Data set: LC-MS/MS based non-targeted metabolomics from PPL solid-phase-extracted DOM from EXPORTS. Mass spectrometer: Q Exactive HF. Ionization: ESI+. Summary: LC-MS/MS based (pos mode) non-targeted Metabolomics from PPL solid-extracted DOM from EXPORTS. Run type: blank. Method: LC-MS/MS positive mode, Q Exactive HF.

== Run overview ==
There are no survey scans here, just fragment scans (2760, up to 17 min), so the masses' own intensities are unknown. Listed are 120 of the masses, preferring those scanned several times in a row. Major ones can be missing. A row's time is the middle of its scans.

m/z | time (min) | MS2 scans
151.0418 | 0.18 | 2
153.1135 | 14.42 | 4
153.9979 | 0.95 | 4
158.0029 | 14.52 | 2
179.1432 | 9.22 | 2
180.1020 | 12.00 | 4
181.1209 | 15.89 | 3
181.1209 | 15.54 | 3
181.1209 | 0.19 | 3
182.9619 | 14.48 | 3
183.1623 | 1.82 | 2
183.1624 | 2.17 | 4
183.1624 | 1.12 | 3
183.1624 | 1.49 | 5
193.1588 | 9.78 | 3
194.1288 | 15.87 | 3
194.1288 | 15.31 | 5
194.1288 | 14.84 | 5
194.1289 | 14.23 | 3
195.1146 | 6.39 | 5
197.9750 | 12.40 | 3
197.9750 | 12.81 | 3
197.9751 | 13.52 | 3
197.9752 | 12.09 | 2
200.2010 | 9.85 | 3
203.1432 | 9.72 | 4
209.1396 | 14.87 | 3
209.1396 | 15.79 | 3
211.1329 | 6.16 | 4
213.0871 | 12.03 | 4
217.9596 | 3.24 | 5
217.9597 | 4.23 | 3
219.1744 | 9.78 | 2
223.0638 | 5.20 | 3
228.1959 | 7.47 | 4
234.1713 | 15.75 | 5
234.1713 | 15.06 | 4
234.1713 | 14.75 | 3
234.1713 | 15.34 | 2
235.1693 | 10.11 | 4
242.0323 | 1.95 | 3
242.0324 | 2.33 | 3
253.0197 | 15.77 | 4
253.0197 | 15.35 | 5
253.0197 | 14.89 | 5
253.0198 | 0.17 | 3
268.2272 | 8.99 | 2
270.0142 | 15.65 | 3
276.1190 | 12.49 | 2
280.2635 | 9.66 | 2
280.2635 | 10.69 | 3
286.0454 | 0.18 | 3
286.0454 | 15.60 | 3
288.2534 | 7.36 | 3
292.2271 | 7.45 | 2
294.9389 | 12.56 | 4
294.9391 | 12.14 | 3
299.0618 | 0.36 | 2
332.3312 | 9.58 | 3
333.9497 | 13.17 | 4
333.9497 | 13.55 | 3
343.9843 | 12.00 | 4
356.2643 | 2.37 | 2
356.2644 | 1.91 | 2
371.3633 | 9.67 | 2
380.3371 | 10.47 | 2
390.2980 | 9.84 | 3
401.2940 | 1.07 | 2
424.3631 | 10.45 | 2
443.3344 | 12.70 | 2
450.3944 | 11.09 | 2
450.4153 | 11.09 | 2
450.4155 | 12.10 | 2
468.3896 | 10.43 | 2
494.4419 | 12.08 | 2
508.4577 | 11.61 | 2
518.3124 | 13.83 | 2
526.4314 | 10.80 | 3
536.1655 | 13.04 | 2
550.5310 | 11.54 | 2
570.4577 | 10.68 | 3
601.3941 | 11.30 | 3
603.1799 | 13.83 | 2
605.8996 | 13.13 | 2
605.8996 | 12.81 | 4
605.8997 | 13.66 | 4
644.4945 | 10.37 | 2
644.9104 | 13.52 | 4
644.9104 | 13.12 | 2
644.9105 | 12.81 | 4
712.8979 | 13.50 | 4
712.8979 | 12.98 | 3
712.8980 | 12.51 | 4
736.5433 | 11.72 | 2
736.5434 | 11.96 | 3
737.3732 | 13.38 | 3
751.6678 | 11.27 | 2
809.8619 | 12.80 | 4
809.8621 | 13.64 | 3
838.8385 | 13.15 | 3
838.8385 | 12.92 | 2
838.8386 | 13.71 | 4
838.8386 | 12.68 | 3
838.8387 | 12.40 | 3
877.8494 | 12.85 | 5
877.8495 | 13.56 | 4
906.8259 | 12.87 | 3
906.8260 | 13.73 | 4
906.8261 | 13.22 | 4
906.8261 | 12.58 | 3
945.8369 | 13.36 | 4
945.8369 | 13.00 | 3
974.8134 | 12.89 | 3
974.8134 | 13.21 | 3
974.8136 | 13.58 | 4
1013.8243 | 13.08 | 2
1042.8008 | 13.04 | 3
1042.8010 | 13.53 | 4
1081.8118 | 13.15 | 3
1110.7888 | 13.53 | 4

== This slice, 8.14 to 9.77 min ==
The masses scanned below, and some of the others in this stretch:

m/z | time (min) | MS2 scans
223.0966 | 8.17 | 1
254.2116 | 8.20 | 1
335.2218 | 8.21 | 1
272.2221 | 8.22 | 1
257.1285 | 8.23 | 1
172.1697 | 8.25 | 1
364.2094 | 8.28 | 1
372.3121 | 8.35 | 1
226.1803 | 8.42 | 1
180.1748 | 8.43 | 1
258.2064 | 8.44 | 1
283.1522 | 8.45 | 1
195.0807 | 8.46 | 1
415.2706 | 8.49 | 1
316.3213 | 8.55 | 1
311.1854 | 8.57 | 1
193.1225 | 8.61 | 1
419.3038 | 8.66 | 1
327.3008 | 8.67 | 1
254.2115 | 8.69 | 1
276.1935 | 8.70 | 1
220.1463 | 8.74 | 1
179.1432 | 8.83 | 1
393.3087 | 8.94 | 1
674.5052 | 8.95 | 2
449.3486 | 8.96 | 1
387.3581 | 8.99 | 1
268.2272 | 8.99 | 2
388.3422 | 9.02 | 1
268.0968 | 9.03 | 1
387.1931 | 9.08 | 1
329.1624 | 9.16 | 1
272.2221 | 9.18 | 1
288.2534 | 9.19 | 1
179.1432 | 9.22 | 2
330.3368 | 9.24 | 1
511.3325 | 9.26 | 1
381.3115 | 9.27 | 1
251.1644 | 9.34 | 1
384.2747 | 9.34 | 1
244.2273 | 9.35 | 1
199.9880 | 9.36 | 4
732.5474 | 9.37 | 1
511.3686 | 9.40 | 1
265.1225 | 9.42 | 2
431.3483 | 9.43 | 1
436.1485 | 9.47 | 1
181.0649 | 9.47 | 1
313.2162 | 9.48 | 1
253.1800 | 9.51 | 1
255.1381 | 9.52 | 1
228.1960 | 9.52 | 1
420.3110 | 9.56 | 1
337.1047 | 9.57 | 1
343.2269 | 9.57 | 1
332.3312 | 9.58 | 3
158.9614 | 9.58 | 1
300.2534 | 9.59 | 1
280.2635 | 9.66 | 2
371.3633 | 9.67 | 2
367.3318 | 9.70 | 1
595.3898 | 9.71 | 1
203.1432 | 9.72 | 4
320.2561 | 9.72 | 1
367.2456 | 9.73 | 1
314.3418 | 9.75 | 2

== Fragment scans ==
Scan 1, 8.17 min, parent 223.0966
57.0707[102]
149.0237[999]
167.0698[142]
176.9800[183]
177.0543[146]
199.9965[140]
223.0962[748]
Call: Diethyl phthalate, CCOC(=O)c1ccccc1C(=O)OCC; C12H14O4, [M+H]+. No standard was run. Class: Benzene and substituted derivatives.
Fragment ions: 57.0707: C4H9+ | 149.0237: C8H5O3+ (C4H10O lost) | 177.0543: C10H9O3+ (C2H6O lost) | 223.0962: C12H15O4+ (precursor)
Chance of each structure for C12H14O4 [M+H]+: 0.95 Diethyl phthalate, CCOC(=O)c1ccccc1C(=O)OCC | 0.05 other

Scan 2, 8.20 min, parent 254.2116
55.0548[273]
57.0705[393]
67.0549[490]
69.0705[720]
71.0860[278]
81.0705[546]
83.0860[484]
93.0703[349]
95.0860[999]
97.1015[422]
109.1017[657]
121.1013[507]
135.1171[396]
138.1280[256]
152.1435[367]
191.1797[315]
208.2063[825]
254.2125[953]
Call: Ion formula C15H28NO2+; adduct and structure open.
Fragment ions: 55.0548: C4H7+ | 57.0705: C4H9+ | 67.0549: C5H7+ | 69.0705: C5H9+ | 71.0860: C5H11+ | 81.0705: C6H9+ | 83.0860: C6H11+ | 93.0703: C7H9+ | 95.0860: C7H11+ | 97.1015: C7H13+ | 109.1017: C8H13+ | 121.1013: C9H13+ | 135.1171: C10H15+ | 138.1280: C9H16N+ | 152.1435: C10H18N+ | 191.1797: C14H23+ (CH5NO2 lost) | 208.2063: C14H26N+ (CH2O2 lost) | 254.2125: C15H28NO2+ (precursor)

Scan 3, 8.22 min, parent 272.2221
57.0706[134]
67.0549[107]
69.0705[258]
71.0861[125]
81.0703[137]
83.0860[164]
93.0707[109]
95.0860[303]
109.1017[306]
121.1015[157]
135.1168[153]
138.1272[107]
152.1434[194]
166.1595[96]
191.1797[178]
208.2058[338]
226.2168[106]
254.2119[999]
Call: C15H30NO3+; most likely C15H29NO3 as [M+H]+. No structure assigned.
Fragment ions: 57.0706: C4H9+ | 67.0549: C5H7+ | 69.0705: C5H9+ | 71.0861: C5H11+ | 81.0703: C6H9+ | 83.0860: C6H11+ | 93.0707: C7H9+ | 95.0860: C7H11+ | 109.1017: C8H13+ | 121.1015: C9H13+ | 135.1168: C10H15+ | 138.1272: C9H16N+ | 152.1434: C10H18N+ | 166.1595: C11H20N+ | 191.1797: C14H23+ | 208.2058: C14H26N+ (CH2O2 + H2O lost) | 226.2168: C14H28NO+ (CH2O2 lost) | 254.2119: C15H28NO2+ (H2O lost)
Chance of each structure for C15H29NO3 [M+H]+: 0.16 15-amino-15-oxopentadecanoic acid, NC(=O)CCCCCCCCCCCCCC(=O)O (in silico) | 0.84 other

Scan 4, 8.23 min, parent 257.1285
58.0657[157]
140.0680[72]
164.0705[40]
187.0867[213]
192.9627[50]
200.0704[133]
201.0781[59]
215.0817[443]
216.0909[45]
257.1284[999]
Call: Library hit: IPPD-Q; C15H16N2O2; [M+H]+; C1(=O)C=C(Nc2ccccc2)C(=O)C=C1NC(C)C.
Fragment ions: 58.0657: C3H8N+ | 164.0705: C9H10NO2+ (piece *C1=CC(=O)C(NC(C)C)=CC1=O) | 187.0867: C11H11N2O+ (C4H6O lost) | 200.0704: C12H10NO2+ (piece *C1=CC(=O)C(Nc2ccccc2)=CC1=O) | 201.0781: C12H11NO2+• | 215.0817: C12H11N2O2+ (C3H6 lost) | 216.0909: C12H12N2O2+• | 257.1284: C15H17N2O2+ (precursor)

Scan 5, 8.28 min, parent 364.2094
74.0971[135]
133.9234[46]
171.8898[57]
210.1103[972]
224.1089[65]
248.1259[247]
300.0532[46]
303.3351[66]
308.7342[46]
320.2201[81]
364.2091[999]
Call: Ion formula probably C18H31NNaO5+.
Fragment ions: 74.0971: C4H12N+ | 210.1103: C9H17NNaO3+ | 248.1259: C12H19NNaO3+ | 320.2201: C17H31NNaO3+ (CO2 lost) | 364.2091: C18H31NNaO5+ (precursor)
Chance of each structure for C18H31NO5 [M+Na]+: 0.14 CC(OCC1CCCCO1)C(=O)NC1CCCCCCC1C(=O)O | 0.86 other

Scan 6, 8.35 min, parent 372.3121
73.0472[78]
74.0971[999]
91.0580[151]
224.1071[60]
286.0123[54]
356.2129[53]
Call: Ion formula C21H42NO4+; adduct and structure open.
Fragment ions: 74.0971: C4H12N+

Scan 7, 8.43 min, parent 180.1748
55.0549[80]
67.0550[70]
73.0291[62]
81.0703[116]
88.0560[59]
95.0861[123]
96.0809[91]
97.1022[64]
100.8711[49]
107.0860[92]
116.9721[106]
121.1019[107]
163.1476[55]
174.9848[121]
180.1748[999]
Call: Ion formula C12H22N+; adduct and structure open. Possibly formed in the source.
Fragment ions: 55.0549: C4H7+ | 67.0550: C5H7+ | 81.0703: C6H9+ (C6H13N lost) | 95.0861: C7H11+ (C5H11N lost) | 96.0809: C6H10N+ (C6H12 lost) | 97.1022: C7H13+ (C5H9N lost) | 107.0860: C8H11+ (C4H11N lost) | 121.1019: C9H13+ (C3H9N lost) | 180.1748: C12H22N+ (precursor)

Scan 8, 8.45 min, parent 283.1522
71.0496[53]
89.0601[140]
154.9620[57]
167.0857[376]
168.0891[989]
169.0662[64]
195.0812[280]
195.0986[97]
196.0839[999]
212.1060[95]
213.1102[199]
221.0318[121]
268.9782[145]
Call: Ion formula C18H20NO2+; adduct and structure open. The selected precursor is its M+1 isotope peak.

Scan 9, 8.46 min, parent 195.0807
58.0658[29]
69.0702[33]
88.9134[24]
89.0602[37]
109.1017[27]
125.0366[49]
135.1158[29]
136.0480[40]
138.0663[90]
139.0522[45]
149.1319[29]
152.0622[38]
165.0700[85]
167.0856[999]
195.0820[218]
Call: Ion formula C14H11O+; adduct and structure open. A better scan would help confirm this.
Fragment ions: 165.0700: C13H9+ (CH2O lost) | 167.0856: C13H11+ (CO lost) | 195.0820: C14H11O+ (precursor)

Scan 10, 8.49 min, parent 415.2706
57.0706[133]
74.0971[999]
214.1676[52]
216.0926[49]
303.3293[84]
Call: Fragments with one fitting formula: 74.0971 C4H12N+. Tentative formulas, best first: C23H35N4O3+ 0.08.

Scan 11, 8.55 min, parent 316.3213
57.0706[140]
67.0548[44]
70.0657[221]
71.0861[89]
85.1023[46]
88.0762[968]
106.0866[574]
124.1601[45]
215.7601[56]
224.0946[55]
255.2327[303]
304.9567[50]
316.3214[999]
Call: Ion formula C19H42NO2+; adduct and structure open.
Fragment ions: 57.0706: C4H9+ | 67.0548: C5H7+ | 71.0861: C5H11+ | 85.1023: C6H13+ | 316.3214: C19H42NO2+ (precursor)

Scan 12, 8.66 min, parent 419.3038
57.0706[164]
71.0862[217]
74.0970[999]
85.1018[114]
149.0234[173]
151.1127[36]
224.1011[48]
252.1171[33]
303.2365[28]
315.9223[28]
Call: Fragments with one fitting formula: 149.0234 C8H5O3+, 85.1018 C6H13+, 74.0970 C4H12N+, 71.0862 C5H11+. Often a marker: 149.0234 (phthalate); isomers are possible. Tentative formulas, best first: C22H44ClN2O3+ 0.09.

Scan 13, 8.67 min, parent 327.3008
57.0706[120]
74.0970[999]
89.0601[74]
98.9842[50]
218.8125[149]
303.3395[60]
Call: Ion formula C19H39N2O2+; adduct and structure open.
Fragment ions: 57.0706: C4H9+ | 74.0970: C4H12N+
Chance of each structure for C19H38N2O2 [M+H]+: 0.16 N,N,N',N'-tetraethylundecanediamide, CCN(CC)C(=O)CCCCCCCCCC(=O)N(CC)CC | 0.84 other

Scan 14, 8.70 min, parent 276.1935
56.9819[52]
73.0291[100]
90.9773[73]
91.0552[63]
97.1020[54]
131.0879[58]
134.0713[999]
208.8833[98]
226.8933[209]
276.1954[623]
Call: Ion formula C15H27NNaO2+; adduct and structure open. This ion alone may not settle the call.
Fragment ions: 73.0291: C3H5O2+ | 91.0552: C7H7+ | 97.1020: C7H13+ | 276.1954: C15H27NNaO2+ (precursor)

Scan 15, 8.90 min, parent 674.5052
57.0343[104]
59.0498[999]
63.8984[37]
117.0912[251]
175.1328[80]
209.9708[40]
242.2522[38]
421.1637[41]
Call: PPG (11), CC(O)COC(C)COC(C)COC(C)COC(C)COC(C)COC(C)COC(C)COC(C)COC(C)COC(C)CO; C33H68O12, [M+NH4]+. No standard was run.
Fragment ions: 57.0343: C3H5O+ | 59.0498: C3H7O+ | 117.0912: C6H13O2+ | 175.1328: C9H19O3+
Chance of each structure for C33H68O12 [M+NH4]+: 0.93 PPG (11), CC(O)COC(C)COC(C)COC(C)COC(C)COC(C)COC(C)COC(C)COC(C)COC(C)COC(C)CO | 0.07 other

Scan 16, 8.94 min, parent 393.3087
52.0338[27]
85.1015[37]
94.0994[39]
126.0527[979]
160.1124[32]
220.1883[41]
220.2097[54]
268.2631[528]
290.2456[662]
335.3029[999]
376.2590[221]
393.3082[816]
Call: Ion formula probably C21H42N2NaO3+.

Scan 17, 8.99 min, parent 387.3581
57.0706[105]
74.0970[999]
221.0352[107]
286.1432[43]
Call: Ion formula probably C22H47N2O3+.
Fragment ions: 57.0706: C4H9+ | 74.0970: C4H12N+
Chance of each structure for C22H43NO3 [M+NH4]+: 0.12 18-(2-methylpropylamino)-18-oxooctadecanoic acid, CC(C)CNC(=O)CCCCCCCCCCCCCCCCC(=O)O (in silico) | 0.05 18-(butylamino)-18-oxooctadecanoic acid, CCCCNC(=O)CCCCCCCCCCCCCCCCC(=O)O | 0.83 other

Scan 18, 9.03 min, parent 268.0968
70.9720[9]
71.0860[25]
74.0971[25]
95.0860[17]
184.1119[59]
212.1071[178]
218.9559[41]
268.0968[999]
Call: Ion formula probably C16H14NO3+. Class: Coumarins and derivatives.
Fragment ions: 184.1119: C13H14N+ (C3O3 lost) | 212.1071: C14H14NO+ (C2O2 lost) | 268.0968: C16H14NO3+ (precursor)

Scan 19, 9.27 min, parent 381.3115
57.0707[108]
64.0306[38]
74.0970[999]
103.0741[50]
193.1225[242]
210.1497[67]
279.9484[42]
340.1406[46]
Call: Tentative formulas, best first: C22H41N2O3+ 0.83. The first would be C22H40N2O3 as [M+H]+. Under C22H41N2O3+: assigned ions: 210.1497 C12H20NO2+, 193.1225 C12H17O2+, 74.0970 C4H12N+, 57.0707 C4H9+.

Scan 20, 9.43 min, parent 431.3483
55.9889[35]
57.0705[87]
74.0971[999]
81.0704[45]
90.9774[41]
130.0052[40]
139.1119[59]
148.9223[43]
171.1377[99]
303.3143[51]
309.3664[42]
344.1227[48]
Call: Tentative formulas, best first: C23H47N2O5+ 0.69. The first would be C23H46N2O5 as [M+H]+. Under C23H47N2O5+: peaks explained: 171.1377 C10H19O2+, 139.1119 C9H15O+, 81.0704 C6H9+, 74.0971 C4H12N+, 57.0705 C4H9+.

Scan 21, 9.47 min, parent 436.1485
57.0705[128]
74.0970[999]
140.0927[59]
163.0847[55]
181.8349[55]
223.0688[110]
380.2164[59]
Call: Fragments with one fitting formula: 74.0970 C4H12N+, 57.0705 C4H9+. Tentative formulas, best first: C16H27N3O9P+ 0.10.

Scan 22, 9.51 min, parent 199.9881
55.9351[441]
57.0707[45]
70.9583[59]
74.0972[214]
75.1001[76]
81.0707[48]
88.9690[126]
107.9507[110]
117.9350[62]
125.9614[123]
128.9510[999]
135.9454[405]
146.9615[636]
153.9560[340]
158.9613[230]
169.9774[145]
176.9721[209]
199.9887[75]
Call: Likely inorganic or metal-containing ion.

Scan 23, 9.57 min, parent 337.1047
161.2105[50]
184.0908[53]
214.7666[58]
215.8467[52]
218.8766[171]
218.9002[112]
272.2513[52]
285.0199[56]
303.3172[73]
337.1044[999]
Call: Ion formula C18H18NaO5+; adduct and structure open. This ion alone may not settle the call.

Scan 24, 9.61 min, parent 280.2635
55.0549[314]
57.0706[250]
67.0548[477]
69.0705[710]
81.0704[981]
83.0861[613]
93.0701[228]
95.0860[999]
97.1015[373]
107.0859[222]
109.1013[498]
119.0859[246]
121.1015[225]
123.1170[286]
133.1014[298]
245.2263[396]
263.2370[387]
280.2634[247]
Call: Tentatively the lipid FA 18:2 amide (C18H33NO, [M+H]+).
Fragment ions: 55.0549: C4H7+ | 57.0706: C4H9+ | 67.0548: C5H7+ | 69.0705: C5H9+ | 81.0704: C6H9+ | 83.0861: C6H11+ | 93.0701: C7H9+ | 95.0860: C7H11+ | 97.1015: C7H13+ | 107.0859: C8H11+ | 109.1013: C8H13+ | 119.0859: C9H11+ | 121.1015: C9H13+ | 123.1170: C9H15+ | 133.1014: C10H13+ | 245.2263: C18H29+ (H2O + NH3 lost) | 263.2370: C18H31O+ (NH3 lost) | 280.2634: C18H34NO+ (precursor)

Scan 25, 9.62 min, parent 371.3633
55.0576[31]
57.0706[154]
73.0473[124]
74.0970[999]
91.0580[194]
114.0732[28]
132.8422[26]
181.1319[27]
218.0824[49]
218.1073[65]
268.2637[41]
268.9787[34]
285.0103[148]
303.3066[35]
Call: Ion formula probably C22H47N2O2+.
Fragment ions: 57.0706: C4H9+ | 74.0970: C4H12N+ | 268.2637: C17H34NO+

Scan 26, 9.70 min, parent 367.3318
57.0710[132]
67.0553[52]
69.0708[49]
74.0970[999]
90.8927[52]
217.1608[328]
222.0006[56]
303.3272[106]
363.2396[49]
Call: Ion formula C22H43N2O2+; adduct and structure open. A better scan would help confirm this.
Fragment ions: 57.0710: C4H9+ | 67.0553: C5H7+ | 69.0708: C5H9+ | 74.0970: C4H12N+

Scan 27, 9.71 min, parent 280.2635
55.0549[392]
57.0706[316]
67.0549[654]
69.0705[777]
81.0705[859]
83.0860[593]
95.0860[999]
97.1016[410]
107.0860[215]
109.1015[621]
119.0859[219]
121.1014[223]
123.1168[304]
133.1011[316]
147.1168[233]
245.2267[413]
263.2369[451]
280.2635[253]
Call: Tentatively the lipid FA 18:2 amide (C18H33NO, [M+H]+).
Fragment ions: 55.0549: C4H7+ | 57.0706: C4H9+ | 67.0549: C5H7+ | 69.0705: C5H9+ | 81.0705: C6H9+ | 83.0860: C6H11+ | 95.0860: C7H11+ | 97.1016: C7H13+ | 107.0860: C8H11+ | 109.1015: C8H13+ | 119.0859: C9H11+ | 121.1014: C9H13+ | 123.1168: C9H15+ | 133.1011: C10H13+ | 147.1168: C11H15+ | 245.2267: C18H29+ (H2O + NH3 lost) | 263.2369: C18H31O+ (NH3 lost) | 280.2635: C18H34NO+ (precursor)

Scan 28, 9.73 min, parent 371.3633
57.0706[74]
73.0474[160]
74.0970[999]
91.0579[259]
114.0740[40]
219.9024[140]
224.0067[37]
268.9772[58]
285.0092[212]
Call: Ion formula probably C22H47N2O2+.
Fragment ions: 57.0706: C4H9+ | 74.0970: C4H12N+

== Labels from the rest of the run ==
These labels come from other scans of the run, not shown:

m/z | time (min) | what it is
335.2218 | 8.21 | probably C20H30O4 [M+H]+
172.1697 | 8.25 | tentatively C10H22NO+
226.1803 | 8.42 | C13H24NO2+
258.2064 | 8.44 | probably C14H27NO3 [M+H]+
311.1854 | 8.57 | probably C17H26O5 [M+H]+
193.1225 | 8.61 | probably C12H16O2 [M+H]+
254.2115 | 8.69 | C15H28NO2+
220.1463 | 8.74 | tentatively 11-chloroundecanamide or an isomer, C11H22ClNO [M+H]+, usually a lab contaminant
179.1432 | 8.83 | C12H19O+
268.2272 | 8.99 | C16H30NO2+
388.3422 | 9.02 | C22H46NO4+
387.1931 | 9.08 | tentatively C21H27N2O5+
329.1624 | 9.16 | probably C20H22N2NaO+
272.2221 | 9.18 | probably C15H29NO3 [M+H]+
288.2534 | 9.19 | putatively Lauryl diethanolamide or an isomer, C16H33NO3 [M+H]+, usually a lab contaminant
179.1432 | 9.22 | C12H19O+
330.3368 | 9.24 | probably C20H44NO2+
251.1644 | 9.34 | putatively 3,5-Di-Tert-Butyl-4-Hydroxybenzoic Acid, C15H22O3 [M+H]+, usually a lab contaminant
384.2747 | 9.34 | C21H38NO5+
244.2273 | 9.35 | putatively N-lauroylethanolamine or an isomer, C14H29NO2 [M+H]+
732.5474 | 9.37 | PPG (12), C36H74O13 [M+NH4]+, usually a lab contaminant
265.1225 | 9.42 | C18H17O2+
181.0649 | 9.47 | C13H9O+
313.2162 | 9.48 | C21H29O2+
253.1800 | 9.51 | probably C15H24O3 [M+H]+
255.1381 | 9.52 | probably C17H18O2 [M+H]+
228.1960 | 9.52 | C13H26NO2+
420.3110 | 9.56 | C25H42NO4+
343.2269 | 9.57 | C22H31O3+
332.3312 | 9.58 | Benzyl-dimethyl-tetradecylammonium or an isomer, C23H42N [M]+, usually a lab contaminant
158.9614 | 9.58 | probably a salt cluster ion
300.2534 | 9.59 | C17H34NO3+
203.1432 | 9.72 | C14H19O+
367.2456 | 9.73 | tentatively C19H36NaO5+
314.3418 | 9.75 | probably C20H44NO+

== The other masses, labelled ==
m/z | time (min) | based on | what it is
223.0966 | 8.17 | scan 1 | Diethyl phthalate, C12H14O4 [M+H]+, usually a lab contaminant
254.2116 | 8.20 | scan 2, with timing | probably [M+H-H2O]+ of the molecule that gives 272.2221 (C15H29NO3)
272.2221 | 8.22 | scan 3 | probably C15H29NO3 [M+H]+
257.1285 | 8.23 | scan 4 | putatively IPPD-Q, C15H16N2O2 [M+H]+, usually a lab contaminant
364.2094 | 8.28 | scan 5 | tentatively C18H31NNaO5+
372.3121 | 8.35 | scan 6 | C21H42NO4+
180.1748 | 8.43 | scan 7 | C12H22N+
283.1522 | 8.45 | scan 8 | perhaps an isotope peak of C18H20NO2+
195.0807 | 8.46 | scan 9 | probably C14H11O+
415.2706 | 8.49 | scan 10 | unlabelled
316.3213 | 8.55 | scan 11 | C19H42NO2+
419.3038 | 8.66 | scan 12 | unlabelled
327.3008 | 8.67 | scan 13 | C19H39N2O2+
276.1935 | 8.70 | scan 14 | probably C15H27NNaO2+
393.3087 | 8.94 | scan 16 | tentatively C21H42N2NaO3+
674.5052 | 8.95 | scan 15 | PPG (11), C33H68O12 [M+NH4]+, usually a lab contaminant
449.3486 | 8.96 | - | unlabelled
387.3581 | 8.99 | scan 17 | tentatively C22H47N2O3+
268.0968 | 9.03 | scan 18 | tentatively C16H14NO3+
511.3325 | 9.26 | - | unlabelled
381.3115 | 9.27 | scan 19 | unlabelled
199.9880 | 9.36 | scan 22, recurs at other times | probably an inorganic or metal-containing ion (perhaps background, or a peak's tail)
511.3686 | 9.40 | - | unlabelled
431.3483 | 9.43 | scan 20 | unlabelled
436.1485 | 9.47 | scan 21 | unlabelled
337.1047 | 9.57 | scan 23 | probably C18H18NaO5+
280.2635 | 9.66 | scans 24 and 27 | tentatively FA 18:2 amide, C18H33NO [M+H]+
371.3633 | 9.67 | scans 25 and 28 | tentatively C22H47N2O2+
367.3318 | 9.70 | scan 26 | probably C22H43N2O2+
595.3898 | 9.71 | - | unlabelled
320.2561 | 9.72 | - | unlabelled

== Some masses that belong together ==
- At 8.22 min, 2 masses probably come from one molecule, C15H29NO3: 272.2221 [M+H]+ and 254.2116 [M+H-H2O]+.